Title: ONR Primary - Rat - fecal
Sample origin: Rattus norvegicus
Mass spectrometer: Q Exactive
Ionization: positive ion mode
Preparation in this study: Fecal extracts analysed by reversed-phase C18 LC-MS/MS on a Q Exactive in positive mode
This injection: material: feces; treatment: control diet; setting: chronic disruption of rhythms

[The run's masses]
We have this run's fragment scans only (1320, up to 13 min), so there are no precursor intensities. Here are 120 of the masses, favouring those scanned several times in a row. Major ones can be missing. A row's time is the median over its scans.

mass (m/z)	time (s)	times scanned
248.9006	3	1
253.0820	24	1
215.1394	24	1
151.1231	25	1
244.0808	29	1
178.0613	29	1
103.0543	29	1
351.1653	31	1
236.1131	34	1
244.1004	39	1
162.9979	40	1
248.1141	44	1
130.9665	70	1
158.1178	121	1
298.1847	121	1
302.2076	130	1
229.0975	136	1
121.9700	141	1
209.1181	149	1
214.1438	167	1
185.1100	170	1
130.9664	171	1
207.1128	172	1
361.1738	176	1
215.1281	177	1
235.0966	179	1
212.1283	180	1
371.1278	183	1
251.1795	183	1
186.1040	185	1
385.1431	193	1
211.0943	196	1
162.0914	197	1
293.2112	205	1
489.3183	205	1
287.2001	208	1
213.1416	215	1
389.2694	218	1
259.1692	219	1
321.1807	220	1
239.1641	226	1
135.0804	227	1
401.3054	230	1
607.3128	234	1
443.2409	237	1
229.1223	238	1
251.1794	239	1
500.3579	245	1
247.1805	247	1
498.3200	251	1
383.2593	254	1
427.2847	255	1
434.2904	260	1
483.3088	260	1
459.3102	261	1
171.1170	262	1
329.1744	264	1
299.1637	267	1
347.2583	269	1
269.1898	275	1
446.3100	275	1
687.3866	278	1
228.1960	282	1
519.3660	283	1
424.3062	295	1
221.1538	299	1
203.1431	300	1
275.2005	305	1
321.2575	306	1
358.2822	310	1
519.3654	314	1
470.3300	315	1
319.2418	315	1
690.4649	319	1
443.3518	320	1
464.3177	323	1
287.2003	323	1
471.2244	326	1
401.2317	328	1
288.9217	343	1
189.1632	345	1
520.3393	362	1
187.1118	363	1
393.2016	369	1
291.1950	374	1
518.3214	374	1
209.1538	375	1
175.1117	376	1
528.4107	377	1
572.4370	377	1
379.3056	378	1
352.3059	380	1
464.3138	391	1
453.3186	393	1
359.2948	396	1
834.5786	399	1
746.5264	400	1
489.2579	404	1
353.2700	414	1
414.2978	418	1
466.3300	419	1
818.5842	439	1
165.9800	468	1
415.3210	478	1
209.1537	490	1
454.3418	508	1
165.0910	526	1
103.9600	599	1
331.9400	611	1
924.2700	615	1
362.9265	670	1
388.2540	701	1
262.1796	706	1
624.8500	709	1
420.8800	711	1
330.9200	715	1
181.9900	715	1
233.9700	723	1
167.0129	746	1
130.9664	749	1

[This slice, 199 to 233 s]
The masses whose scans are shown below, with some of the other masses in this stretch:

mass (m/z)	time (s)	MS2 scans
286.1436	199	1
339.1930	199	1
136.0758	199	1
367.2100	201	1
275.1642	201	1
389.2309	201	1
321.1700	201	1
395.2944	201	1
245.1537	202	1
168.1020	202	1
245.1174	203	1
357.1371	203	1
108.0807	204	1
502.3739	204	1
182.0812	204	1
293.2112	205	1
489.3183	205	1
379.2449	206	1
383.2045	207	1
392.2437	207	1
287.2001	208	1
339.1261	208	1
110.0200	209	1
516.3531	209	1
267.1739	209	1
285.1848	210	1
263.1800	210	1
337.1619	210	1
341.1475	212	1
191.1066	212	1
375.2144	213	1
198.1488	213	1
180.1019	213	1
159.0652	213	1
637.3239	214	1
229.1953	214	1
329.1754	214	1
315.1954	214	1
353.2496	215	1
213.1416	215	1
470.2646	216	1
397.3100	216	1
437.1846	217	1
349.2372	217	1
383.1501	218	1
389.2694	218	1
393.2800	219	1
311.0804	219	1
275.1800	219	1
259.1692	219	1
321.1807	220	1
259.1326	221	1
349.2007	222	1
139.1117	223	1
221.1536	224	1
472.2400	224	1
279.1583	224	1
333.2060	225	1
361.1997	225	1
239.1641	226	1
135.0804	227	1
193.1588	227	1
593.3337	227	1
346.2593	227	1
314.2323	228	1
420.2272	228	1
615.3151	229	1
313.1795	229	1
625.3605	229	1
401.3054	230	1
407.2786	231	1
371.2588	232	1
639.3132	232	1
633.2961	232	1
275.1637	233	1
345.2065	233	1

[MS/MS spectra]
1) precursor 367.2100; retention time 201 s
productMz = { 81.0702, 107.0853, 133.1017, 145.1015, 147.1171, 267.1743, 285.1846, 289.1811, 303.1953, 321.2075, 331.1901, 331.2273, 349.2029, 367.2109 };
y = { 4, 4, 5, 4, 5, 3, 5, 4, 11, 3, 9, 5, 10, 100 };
Ion formula probably C20H31O6+. Another ion of the same compound would help confirm this. Estimated probability 0.85.
Fragment ions: 81.0702 C6H9+ | 107.0853 C8H11+ | 133.1017 C10H13+ | 145.1015 C11H13+ | 147.1171 C11H15+ | 267.1743 C19H23O+ | 285.1846 C19H25O2+ | 289.1811 C18H25O3+ (loss of C2H6O3) | 303.1953 C19H27O3+ (loss of CH2O2 + H2O) | 321.2075 C19H29O4+ (loss of CH2O2) | 331.1901 C20H27O4+ (loss of 2 H2O) | 349.2029 C20H29O5+ (loss of H2O) | 367.2109 precursor

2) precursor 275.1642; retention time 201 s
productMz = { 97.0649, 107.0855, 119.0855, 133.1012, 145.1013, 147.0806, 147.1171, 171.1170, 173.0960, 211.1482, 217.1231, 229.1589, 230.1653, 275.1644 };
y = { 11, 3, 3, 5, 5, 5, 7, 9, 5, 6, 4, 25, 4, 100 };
[M+H]+ of C17H22O3; a weak lead is CC12CCCC3(OC1=O)C2CC=C1CC(=O)CCC13C or something close to it. Estimated probability 0.51.
Candidates for C17H22O3 [M+H]+, with the chance of each: CC12CCCC3(OC1=O)C2CC=C1CC(=O)CCC13C, p=0.15 | CC1(C(=O)O)CCCC2(C)C3=CC(=O)CCC3=CCC12, p=0.07 | CC12CCC(=O)C=C1CCC1C2=CCCC1(C)C(=O)O, p=0.06 | CC1C(=O)CCC2(C)C1=CCC1(C(=O)O)CCCC=C21, p=0.05 | something else, p=0.67
Fragment ions: 97.0649 C6H9O+ | 107.0855 C8H11+ | 119.0855 C9H11+ | 133.1012 C10H13+ | 145.1013 C11H13+ | 147.0806 C10H11O+ | 147.1171 C11H15+ | 171.1170 C13H15+ | 173.0960 C12H13O+ | 211.1482 C16H19+ (loss of CH2O2 + H2O) | 217.1231 C14H17O2+ (loss of C3H6O) | 229.1589 C16H21O+ (loss of CH2O2) | 275.1644 precursor

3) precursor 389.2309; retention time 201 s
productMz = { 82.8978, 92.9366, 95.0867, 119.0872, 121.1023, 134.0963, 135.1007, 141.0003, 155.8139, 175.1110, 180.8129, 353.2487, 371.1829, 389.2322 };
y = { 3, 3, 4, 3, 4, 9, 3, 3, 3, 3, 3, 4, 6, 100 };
Composition C21H34NaO5+; not identified further. This scan alone may not settle the call.

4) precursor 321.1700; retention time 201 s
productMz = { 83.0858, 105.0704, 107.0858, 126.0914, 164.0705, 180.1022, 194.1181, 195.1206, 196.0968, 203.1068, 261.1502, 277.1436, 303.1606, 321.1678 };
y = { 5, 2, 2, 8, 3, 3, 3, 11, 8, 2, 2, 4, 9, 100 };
Losses from the precursor: H2O to 303.1606, C2H4O2 to 261.1502. Fragments with one fitting formula: 126.0914 C7H12NO+, 107.0858 C8H11+, 105.0704 C8H9+, 83.0858 C6H11+.

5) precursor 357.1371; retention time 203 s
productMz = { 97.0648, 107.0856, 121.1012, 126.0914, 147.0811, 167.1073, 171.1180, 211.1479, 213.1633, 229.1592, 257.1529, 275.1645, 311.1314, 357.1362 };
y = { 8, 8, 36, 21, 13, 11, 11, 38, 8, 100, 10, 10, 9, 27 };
Ion formula probably C17H25O6S+. Estimated probability 0.72.
Fragment ions: 97.0648 C6H9O+ | 107.0856 C8H11+ | 121.1012 C9H13+ | 147.0811 C10H11O+ | 167.1073 C10H15O2+ | 171.1180 C13H15+ | 211.1479 C16H19+ | 213.1633 C16H21+ | 229.1592 C16H21O+ | 275.1645 C17H23O3+ (loss of H2O3S) | 311.1314 C16H23O4S+ (loss of CH2O2) | 357.1362 precursor

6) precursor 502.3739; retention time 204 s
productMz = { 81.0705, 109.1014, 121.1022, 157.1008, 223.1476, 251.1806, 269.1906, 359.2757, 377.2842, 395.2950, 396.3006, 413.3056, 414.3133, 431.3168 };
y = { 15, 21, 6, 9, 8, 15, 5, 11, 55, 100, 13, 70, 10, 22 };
Likely formula C27H48O7 ([M+NH4]+, ion C27H52NO7+). Some main peaks are unassigned, so the spectrum may be mixed.

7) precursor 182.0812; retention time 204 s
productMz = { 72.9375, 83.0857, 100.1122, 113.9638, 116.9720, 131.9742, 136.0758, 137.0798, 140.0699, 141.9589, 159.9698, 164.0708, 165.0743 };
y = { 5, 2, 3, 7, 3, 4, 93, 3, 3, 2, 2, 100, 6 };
Likely formula C9H11NO3 ([M+H]+, ion C9H12NO3+). Estimated probability 0.87.
Candidates for C9H11NO3 [M+H]+, with the chance of each: Tyrosine, NC(Cc1ccc(O)cc1)C(=O)O, p=0.13 | something else, p=0.87
Fragment ions: 136.0758 C8H10NO+ (loss of CH2O2) | 164.0708 C9H10NO2+ (loss of H2O)

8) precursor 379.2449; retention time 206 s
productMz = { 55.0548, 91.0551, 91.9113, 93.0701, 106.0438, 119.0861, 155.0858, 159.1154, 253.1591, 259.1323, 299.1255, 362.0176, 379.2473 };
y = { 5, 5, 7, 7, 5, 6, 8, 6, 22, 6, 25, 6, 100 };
Fragments with one fitting formula: 155.0858 C12H11+, 119.0861 C9H11+, 93.0701 C7H9+, 91.0551 C7H7+, 55.0548 C4H7+. Possible markers: 91.0551 (benzyl or tropylium).

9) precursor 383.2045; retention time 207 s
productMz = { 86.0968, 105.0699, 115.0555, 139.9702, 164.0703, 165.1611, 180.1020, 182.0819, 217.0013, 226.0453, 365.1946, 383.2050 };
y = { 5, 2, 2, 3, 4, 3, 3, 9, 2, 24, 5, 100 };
Losses from the precursor: H2O to 365.1946. Fragments with one fitting formula: 105.0699 C8H9+, 86.0968 C5H12N+. Possible markers: 86.0968 (leucine or isoleucine immonium).

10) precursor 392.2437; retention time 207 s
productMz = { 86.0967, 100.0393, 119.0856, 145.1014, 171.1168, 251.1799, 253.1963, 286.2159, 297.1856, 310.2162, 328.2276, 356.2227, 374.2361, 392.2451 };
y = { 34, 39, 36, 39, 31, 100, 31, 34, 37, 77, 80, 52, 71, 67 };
Likely formula C22H33NO5 ([M+H]+, ion C22H34NO5+). Estimated probability 0.90.
Fragment ions: 86.0967 C5H12N+ | 100.0393 C4H6NO2+ | 119.0856 C9H11+ | 145.1014 C11H13+ | 171.1168 C13H15+ | 251.1799 C19H23+ | 253.1963 C19H25+ | 286.2159 C19H28NO+ | 297.1856 C20H25O2+ | 310.2162 C21H28NO+ | 328.2276 C21H30NO2+ (loss of CH2O2 + H2O) | 356.2227 C22H30NO3+ (loss of 2 H2O) | 392.2451 precursor

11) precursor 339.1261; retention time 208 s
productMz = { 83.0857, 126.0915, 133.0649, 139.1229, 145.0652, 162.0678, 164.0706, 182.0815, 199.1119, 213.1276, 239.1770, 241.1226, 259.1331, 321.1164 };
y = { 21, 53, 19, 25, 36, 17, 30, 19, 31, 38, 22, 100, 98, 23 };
Losses from the precursor: H2O to 321.1164. Fragments with one fitting formula: 139.1229 C8H15N2+, 126.0915 C7H12NO+, 83.0857 C6H11+.

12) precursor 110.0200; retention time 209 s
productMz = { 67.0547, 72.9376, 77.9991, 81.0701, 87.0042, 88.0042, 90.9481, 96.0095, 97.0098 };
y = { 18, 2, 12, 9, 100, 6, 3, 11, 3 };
Reads as inorganic or metal-containing ion. This scan alone may not settle the call. Estimated probability 0.90.

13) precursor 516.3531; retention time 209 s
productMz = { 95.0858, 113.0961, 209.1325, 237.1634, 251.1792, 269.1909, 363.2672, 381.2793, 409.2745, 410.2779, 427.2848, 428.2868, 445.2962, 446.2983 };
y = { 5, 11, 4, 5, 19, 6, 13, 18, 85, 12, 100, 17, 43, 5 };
Likely formula C27H46O8 ([M+NH4]+, ion C27H50NO8+). Estimated probability 0.88.
Fragment ions: 95.0858 C7H11+ | 113.0961 C7H13O+ | 209.1325 C16H17+ | 237.1634 C18H21+ | 251.1792 C19H23+ | 269.1909 C19H25O+ | 381.2793 C26H37O2+ | 427.2848 C27H39O4+ | 445.2962 C27H41O5+

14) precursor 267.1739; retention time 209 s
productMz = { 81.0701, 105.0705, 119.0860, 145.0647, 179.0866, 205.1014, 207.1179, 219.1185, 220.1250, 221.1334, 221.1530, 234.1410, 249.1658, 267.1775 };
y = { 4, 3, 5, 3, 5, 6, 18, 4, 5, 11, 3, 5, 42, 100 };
Losses from the precursor: C2H6O to 221.1334. Fragments with one fitting formula: 119.0860 C9H11+, 105.0705 C8H9+, 81.0701 C6H9+.

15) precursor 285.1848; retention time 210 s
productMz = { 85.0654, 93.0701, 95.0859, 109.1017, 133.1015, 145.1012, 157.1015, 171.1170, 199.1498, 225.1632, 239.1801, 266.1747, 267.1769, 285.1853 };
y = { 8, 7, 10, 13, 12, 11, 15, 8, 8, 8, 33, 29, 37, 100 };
Composition C19H25O2+; not identified further. Estimated probability 0.98.
Candidates, with the chance of each: formestane, CC12CCC3C(CCC4=C(O)C(=O)CCC43C)C1CCC2=O as [M+H-H2O]+, p=0.14 | CC12CCC3C(=CC=C4CC(=O)CCC43C)C1CCC2=O as [M+H]+, p=0.12 | CC1=CC2=CC(=O)CC3C(=O)C2(C1)C(C)CC1C3C1(C)C as [M+H]+, p=0.04 | something else, p=0.70
Fragment ions: 85.0654 C5H9O+ | 93.0701 C7H9+ | 95.0859 C7H11+ | 109.1017 C8H13+ | 133.1015 C10H13+ | 145.1012 C11H13+ | 157.1015 C12H13+ | 171.1170 C13H15+ | 225.1632 C17H21+ (loss of C2H4O2) | 239.1801 C18H23+ (loss of CH2O2) | 285.1853 precursor

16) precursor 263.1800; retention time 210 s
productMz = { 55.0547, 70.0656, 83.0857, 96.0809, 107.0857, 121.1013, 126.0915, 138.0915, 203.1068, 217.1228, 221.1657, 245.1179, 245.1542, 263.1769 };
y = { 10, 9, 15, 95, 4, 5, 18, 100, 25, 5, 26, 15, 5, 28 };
Fragments with one fitting formula: 83.0857 C6H11+, 70.0656 C4H8N+, 55.0547 C4H7+.

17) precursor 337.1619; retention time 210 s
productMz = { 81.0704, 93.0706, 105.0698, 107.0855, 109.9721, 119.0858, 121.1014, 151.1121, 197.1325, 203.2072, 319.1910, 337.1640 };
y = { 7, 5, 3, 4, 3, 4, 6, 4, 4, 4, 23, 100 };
Ion formula probably C16H26NaO6+. This spectrum alone may not be enough to confirm it. Estimated probability 0.59.
Fragment ions: 81.0704 C6H9+ | 93.0706 C7H9+ | 105.0698 C8H9+ | 107.0855 C8H11+ | 119.0858 C9H11+ | 121.1014 C9H13+ | 151.1121 C10H15O+ | 197.1325 C15H17+ | 337.1640 precursor

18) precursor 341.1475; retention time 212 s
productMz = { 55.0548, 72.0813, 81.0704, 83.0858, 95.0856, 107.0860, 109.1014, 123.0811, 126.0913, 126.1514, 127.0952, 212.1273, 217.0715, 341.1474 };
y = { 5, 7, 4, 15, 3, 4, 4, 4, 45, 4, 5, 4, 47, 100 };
Ion formula probably C17H22N2NaO4+. This scan alone may not settle the call. Estimated probability 0.77.
Fragment ions: 55.0548 C4H7+ | 72.0813 C4H10N+ | 81.0704 C6H9+ | 83.0858 C6H11+ | 95.0856 C7H11+ | 107.0860 C8H11+ | 109.1014 C8H13+ | 123.0811 C8H11O+ | 126.0913 C7H12NO+ | 217.0715 C10H12NNaO3+• | 341.1474 precursor

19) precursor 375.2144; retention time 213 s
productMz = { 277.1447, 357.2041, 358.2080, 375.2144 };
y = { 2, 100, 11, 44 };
[M+Na]+ of C20H32O5; a weak lead is Prostaglandin E2, CCCCCC(O)C=CC1C(O)CC(=O)C1CC=CCCCC(=O)O or something close to it. Estimated probability 0.60.
Candidates for C20H32O5 [M+Na]+, with the chance of each: Prostaglandin E2, CCCCCC(O)C=CC1C(O)CC(=O)C1CC=CCCCC(=O)O, p=0.34 | PGI2, CCCCCC(O)C=CC1C(O)CC2OC(=CCCCC(=O)O)CC21, p=0.27 | Prostaglandin H2, CCCCCC(O)C=CC1C2CC(OO2)C1CC=CCCCC(=O)O, p=0.08 | something else, p=0.31
Fragment ions: 357.2041 C20H30NaO4+ (loss of H2O) | 375.2144 precursor

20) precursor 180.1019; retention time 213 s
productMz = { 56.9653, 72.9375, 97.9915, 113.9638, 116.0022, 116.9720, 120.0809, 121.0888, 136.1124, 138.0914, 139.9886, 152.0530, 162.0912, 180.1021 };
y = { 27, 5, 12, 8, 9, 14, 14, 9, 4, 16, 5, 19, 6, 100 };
Ion formula probably C10H14NO2+.

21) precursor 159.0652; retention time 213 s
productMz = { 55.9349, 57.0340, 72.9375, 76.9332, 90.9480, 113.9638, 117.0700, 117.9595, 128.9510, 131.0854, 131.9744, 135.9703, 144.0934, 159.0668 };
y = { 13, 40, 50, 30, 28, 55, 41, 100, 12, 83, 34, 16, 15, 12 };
Ion formula probably C7H11O4+. This scan alone may not settle the call.

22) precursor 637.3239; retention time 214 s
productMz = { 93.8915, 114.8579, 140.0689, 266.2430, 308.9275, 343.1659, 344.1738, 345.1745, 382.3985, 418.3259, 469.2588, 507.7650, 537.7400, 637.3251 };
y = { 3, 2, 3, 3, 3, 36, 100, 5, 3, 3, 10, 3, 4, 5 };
Ion formula probably C34H45N4O8+. Another ion of the same compound would help confirm this. Estimated probability 0.50.
Fragment ions: 343.1659 C19H23N2O4+ | 344.1738 C19H24N2O4+• | 637.3251 precursor

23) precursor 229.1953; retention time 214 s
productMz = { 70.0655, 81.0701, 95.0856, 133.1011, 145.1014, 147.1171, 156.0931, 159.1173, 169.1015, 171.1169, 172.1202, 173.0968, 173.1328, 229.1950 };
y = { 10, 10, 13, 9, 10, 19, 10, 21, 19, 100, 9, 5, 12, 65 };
Losses from the precursor: C4H8 to 173.1328. Fragments with one fitting formula: 173.1328 C13H17+, 171.1169 C13H15+, 159.1173 C12H15+, 147.1171 C11H15+, 145.1014 C11H13+, 133.1011 C10H13+, 95.0856 C7H11+, 81.0701 C6H9+.

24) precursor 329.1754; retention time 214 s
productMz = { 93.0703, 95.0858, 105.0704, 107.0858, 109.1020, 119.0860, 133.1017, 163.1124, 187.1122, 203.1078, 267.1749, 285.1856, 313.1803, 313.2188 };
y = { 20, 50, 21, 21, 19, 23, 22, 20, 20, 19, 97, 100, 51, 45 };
Ion formula probably C20H25O4+. Another ion of the same compound would help confirm this. Estimated probability 0.83.
Fragment ions: 93.0703 C7H9+ | 95.0858 C7H11+ | 105.0704 C8H9+ | 107.0858 C8H11+ | 109.1020 C8H13+ | 119.0860 C9H11+ | 133.1017 C10H13+ | 163.1124 C11H15O+ | 187.1122 C13H15O+ | 203.1078 C13H15O2+ | 267.1749 C19H23O+ (loss of CH2O3) | 285.1856 C19H25O2+ (loss of CO2)

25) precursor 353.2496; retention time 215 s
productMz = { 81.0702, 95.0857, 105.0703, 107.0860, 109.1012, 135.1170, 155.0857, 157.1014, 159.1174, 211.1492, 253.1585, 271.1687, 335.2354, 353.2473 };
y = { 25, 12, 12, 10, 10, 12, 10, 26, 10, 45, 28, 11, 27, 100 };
Fragments with one fitting formula: 159.1174 C12H15+, 157.1014 C12H13+, 155.0857 C12H11+, 135.1170 C10H15+, 109.1012 C8H13+, 107.0860 C8H11+, 105.0703 C8H9+, 95.0857 C7H11+, 81.0702 C6H9+.

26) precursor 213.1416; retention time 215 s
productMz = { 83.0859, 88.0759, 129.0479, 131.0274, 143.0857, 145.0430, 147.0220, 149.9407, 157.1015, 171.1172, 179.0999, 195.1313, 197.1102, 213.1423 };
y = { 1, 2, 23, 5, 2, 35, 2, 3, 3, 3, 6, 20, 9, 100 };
Losses from the precursor: H2O to 195.1313.

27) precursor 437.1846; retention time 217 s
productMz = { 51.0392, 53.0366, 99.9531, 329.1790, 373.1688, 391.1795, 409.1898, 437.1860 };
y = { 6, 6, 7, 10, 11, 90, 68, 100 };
Losses from the precursor: CO to 409.1898, CH2O2 to 391.1795, CH2O2 + H2O to 373.1688.

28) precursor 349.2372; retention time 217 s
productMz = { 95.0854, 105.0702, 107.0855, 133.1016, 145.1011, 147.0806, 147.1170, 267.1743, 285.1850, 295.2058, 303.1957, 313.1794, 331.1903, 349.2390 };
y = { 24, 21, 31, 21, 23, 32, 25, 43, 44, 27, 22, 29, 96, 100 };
Composition C21H33O4+; not identified further. Estimated probability 1.00. Likely class: Steroids and steroid derivatives.
Fragment ions: 95.0854 C7H11+ | 105.0702 C8H9+ | 107.0855 C8H11+ | 133.1016 C10H13+ | 145.1011 C11H13+ | 147.0806 C10H11O+ | 147.1170 C11H15+ | 267.1743 C19H23O+ | 285.1850 C19H25O2+ | 295.2058 C21H27O+ (loss of 3 H2O) | 303.1957 C19H27O3+ (loss of C2H6O) | 349.2390 precursor

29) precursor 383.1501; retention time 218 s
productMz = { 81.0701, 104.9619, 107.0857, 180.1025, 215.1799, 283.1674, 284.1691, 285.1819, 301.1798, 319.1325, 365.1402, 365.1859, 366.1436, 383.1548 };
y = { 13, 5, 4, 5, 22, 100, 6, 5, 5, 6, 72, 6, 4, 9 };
Ion formula probably C17H28NaO6S+. Estimated probability 0.64.
Fragment ions: 81.0701 C6H9+ | 104.9619 H2NaO3S+ | 107.0857 C8H11+ | 215.1799 C16H23+ | 285.1819 C17H26NaO2+ (loss of H2O4S) | 365.1402 C17H26NaO5S+ (loss of H2O) | 383.1548 precursor

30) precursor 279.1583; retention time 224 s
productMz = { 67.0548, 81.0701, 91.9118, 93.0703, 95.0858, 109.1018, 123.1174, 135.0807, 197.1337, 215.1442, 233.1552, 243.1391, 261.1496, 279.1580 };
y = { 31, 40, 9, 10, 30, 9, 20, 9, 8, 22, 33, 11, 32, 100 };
Composition C16H23O4+; not identified further. Estimated probability 0.91.
Candidates for C16H22O4 [M+H]+, with the chance of each: 7-oxobrefeldin A, CC1CCCC=CC2CC(=O)CC2C(O)C=CC(=O)O1, p=0.11 | something else, p=0.89
Fragment ions: 67.0548 C5H7+ | 81.0701 C6H9+ | 93.0703 C7H9+ | 95.0858 C7H11+ | 109.1018 C8H13+ | 123.1174 C9H15+ | 135.0807 C9H11O+ | 197.1337 C15H17+ | 215.1442 C15H19O+ (loss of CH2O2 + H2O) | 243.1391 C16H19O2+ (loss of 2 H2O) | 261.1496 C16H21O3+ (loss of H2O) | 279.1580 precursor

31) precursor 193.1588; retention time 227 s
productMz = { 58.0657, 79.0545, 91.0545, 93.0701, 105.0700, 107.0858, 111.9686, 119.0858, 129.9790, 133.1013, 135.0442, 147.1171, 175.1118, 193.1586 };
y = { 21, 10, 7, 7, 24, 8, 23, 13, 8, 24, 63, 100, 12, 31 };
Composition C13H21O+; not identified further. Estimated probability 0.99.
Fragment ions: 79.0545 C6H7+ | 91.0545 C7H7+ | 93.0701 C7H9+ | 105.0700 C8H9+ (loss of C5H12O) | 107.0858 C8H11+ (loss of C5H10O) | 119.0858 C9H11+ (loss of C4H10O) | 133.1013 C10H13+ (loss of C3H8O) | 147.1171 C11H15+ (loss of C2H6O) | 193.1586 precursor

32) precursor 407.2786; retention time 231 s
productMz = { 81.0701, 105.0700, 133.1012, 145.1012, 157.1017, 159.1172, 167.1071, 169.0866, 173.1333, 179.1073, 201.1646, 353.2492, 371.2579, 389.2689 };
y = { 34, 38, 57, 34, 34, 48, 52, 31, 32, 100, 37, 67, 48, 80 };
Likely formula C24H38O5 ([M+H]+, ion C24H39O5+). Estimated probability 0.98.
Fragment ions: 81.0701 C6H9+ | 105.0700 C8H9+ | 133.1012 C10H13+ | 145.1012 C11H13+ | 157.1017 C12H13+ | 159.1172 C12H15+ | 167.1071 C10H15O2+ | 169.0866 C9H13O3+ | 173.1333 C13H17+ | 179.1073 C11H15O2+ | 201.1646 C15H21+ | 353.2492 C24H33O2+ (loss of 3 H2O) | 371.2579 C24H35O3+ (loss of 2 H2O) | 389.2689 C24H37O4+ (loss of H2O)

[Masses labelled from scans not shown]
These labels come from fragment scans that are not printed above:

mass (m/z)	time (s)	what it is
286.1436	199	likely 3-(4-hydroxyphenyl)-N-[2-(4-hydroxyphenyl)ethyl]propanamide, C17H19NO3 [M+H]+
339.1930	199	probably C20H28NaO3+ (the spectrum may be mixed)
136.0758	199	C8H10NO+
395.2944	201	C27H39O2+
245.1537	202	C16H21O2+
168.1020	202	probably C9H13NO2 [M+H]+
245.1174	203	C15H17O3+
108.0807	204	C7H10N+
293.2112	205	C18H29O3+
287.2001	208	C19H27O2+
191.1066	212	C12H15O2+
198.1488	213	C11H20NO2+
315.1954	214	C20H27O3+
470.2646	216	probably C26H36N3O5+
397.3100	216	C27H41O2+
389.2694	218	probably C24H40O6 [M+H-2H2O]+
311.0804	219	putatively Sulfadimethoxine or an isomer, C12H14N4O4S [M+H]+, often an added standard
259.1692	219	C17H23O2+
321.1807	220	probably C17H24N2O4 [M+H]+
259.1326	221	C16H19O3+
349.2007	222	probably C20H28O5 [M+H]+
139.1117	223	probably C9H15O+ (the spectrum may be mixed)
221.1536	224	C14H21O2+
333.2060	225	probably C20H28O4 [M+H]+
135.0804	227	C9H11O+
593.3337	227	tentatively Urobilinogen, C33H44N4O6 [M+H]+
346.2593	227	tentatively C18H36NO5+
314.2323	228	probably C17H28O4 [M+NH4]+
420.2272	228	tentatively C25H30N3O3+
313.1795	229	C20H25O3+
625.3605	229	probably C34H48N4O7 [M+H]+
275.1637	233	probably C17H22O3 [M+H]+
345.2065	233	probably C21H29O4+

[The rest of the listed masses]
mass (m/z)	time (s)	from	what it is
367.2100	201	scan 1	tentatively C20H31O6+
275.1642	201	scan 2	tentatively CC12CCCC3(OC1=O)C2CC=C1CC(=O)CCC13C or an isomer, C17H22O3 [M+H]+
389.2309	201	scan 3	probably C21H34NaO5+
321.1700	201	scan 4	not assigned
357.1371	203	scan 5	tentatively C17H25O6S+
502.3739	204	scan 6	probably C27H48O7 [M+NH4]+ (the spectrum may be mixed)
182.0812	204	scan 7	probably C9H11NO3 [M+H]+
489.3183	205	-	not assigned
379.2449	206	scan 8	not assigned
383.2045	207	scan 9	not assigned
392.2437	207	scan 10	probably C22H33NO5 [M+H]+
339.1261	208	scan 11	not assigned
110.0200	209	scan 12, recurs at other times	probably an inorganic or metal-containing ion (perhaps background, or a peak's tail)
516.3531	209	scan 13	probably C27H46O8 [M+NH4]+
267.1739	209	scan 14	not assigned
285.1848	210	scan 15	C19H25O2+
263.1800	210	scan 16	not assigned
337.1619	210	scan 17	tentatively C16H26NaO6+
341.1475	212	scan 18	tentatively C17H22N2NaO4+
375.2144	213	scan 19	tentatively Prostaglandin E2 or an isomer, C20H32O5 [M+Na]+
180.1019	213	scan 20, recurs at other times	tentatively C10H14NO2+ (perhaps background, or a peak's tail)
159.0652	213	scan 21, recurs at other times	tentatively C7H11O4+ (perhaps background, or a peak's tail)
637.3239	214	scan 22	tentatively C34H45N4O8+
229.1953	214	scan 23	not assigned
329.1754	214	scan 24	tentatively C20H25O4+
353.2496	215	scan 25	not assigned
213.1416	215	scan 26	not assigned
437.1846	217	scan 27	not assigned
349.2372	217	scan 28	C21H33O4+
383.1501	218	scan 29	tentatively C17H28NaO6S+
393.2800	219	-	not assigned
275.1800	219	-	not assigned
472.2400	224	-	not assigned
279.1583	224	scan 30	C16H23O4+
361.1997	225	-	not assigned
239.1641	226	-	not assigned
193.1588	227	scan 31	C13H21O+
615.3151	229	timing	probably [M+Na]+ of the molecule that gives 593.3337 (tentatively Urobilinogen)
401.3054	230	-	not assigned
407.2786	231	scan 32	probably C24H38O5 [M+H]+
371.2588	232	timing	probably [M+H-2H2O]+ of the molecule that gives 407.2786 (C24H38O5)
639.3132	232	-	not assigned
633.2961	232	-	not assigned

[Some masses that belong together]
- At 227 s, 2 masses probably come from one molecule, tentatively Urobilinogen (C33H44N4O6): 593.3337 [M+H]+ and 615.3151 [M+Na]+.
- At 231 s, 2 masses probably come from one molecule, C24H38O5: 407.2786 [M+H]+ and 371.2588 [M+H-2H2O]+.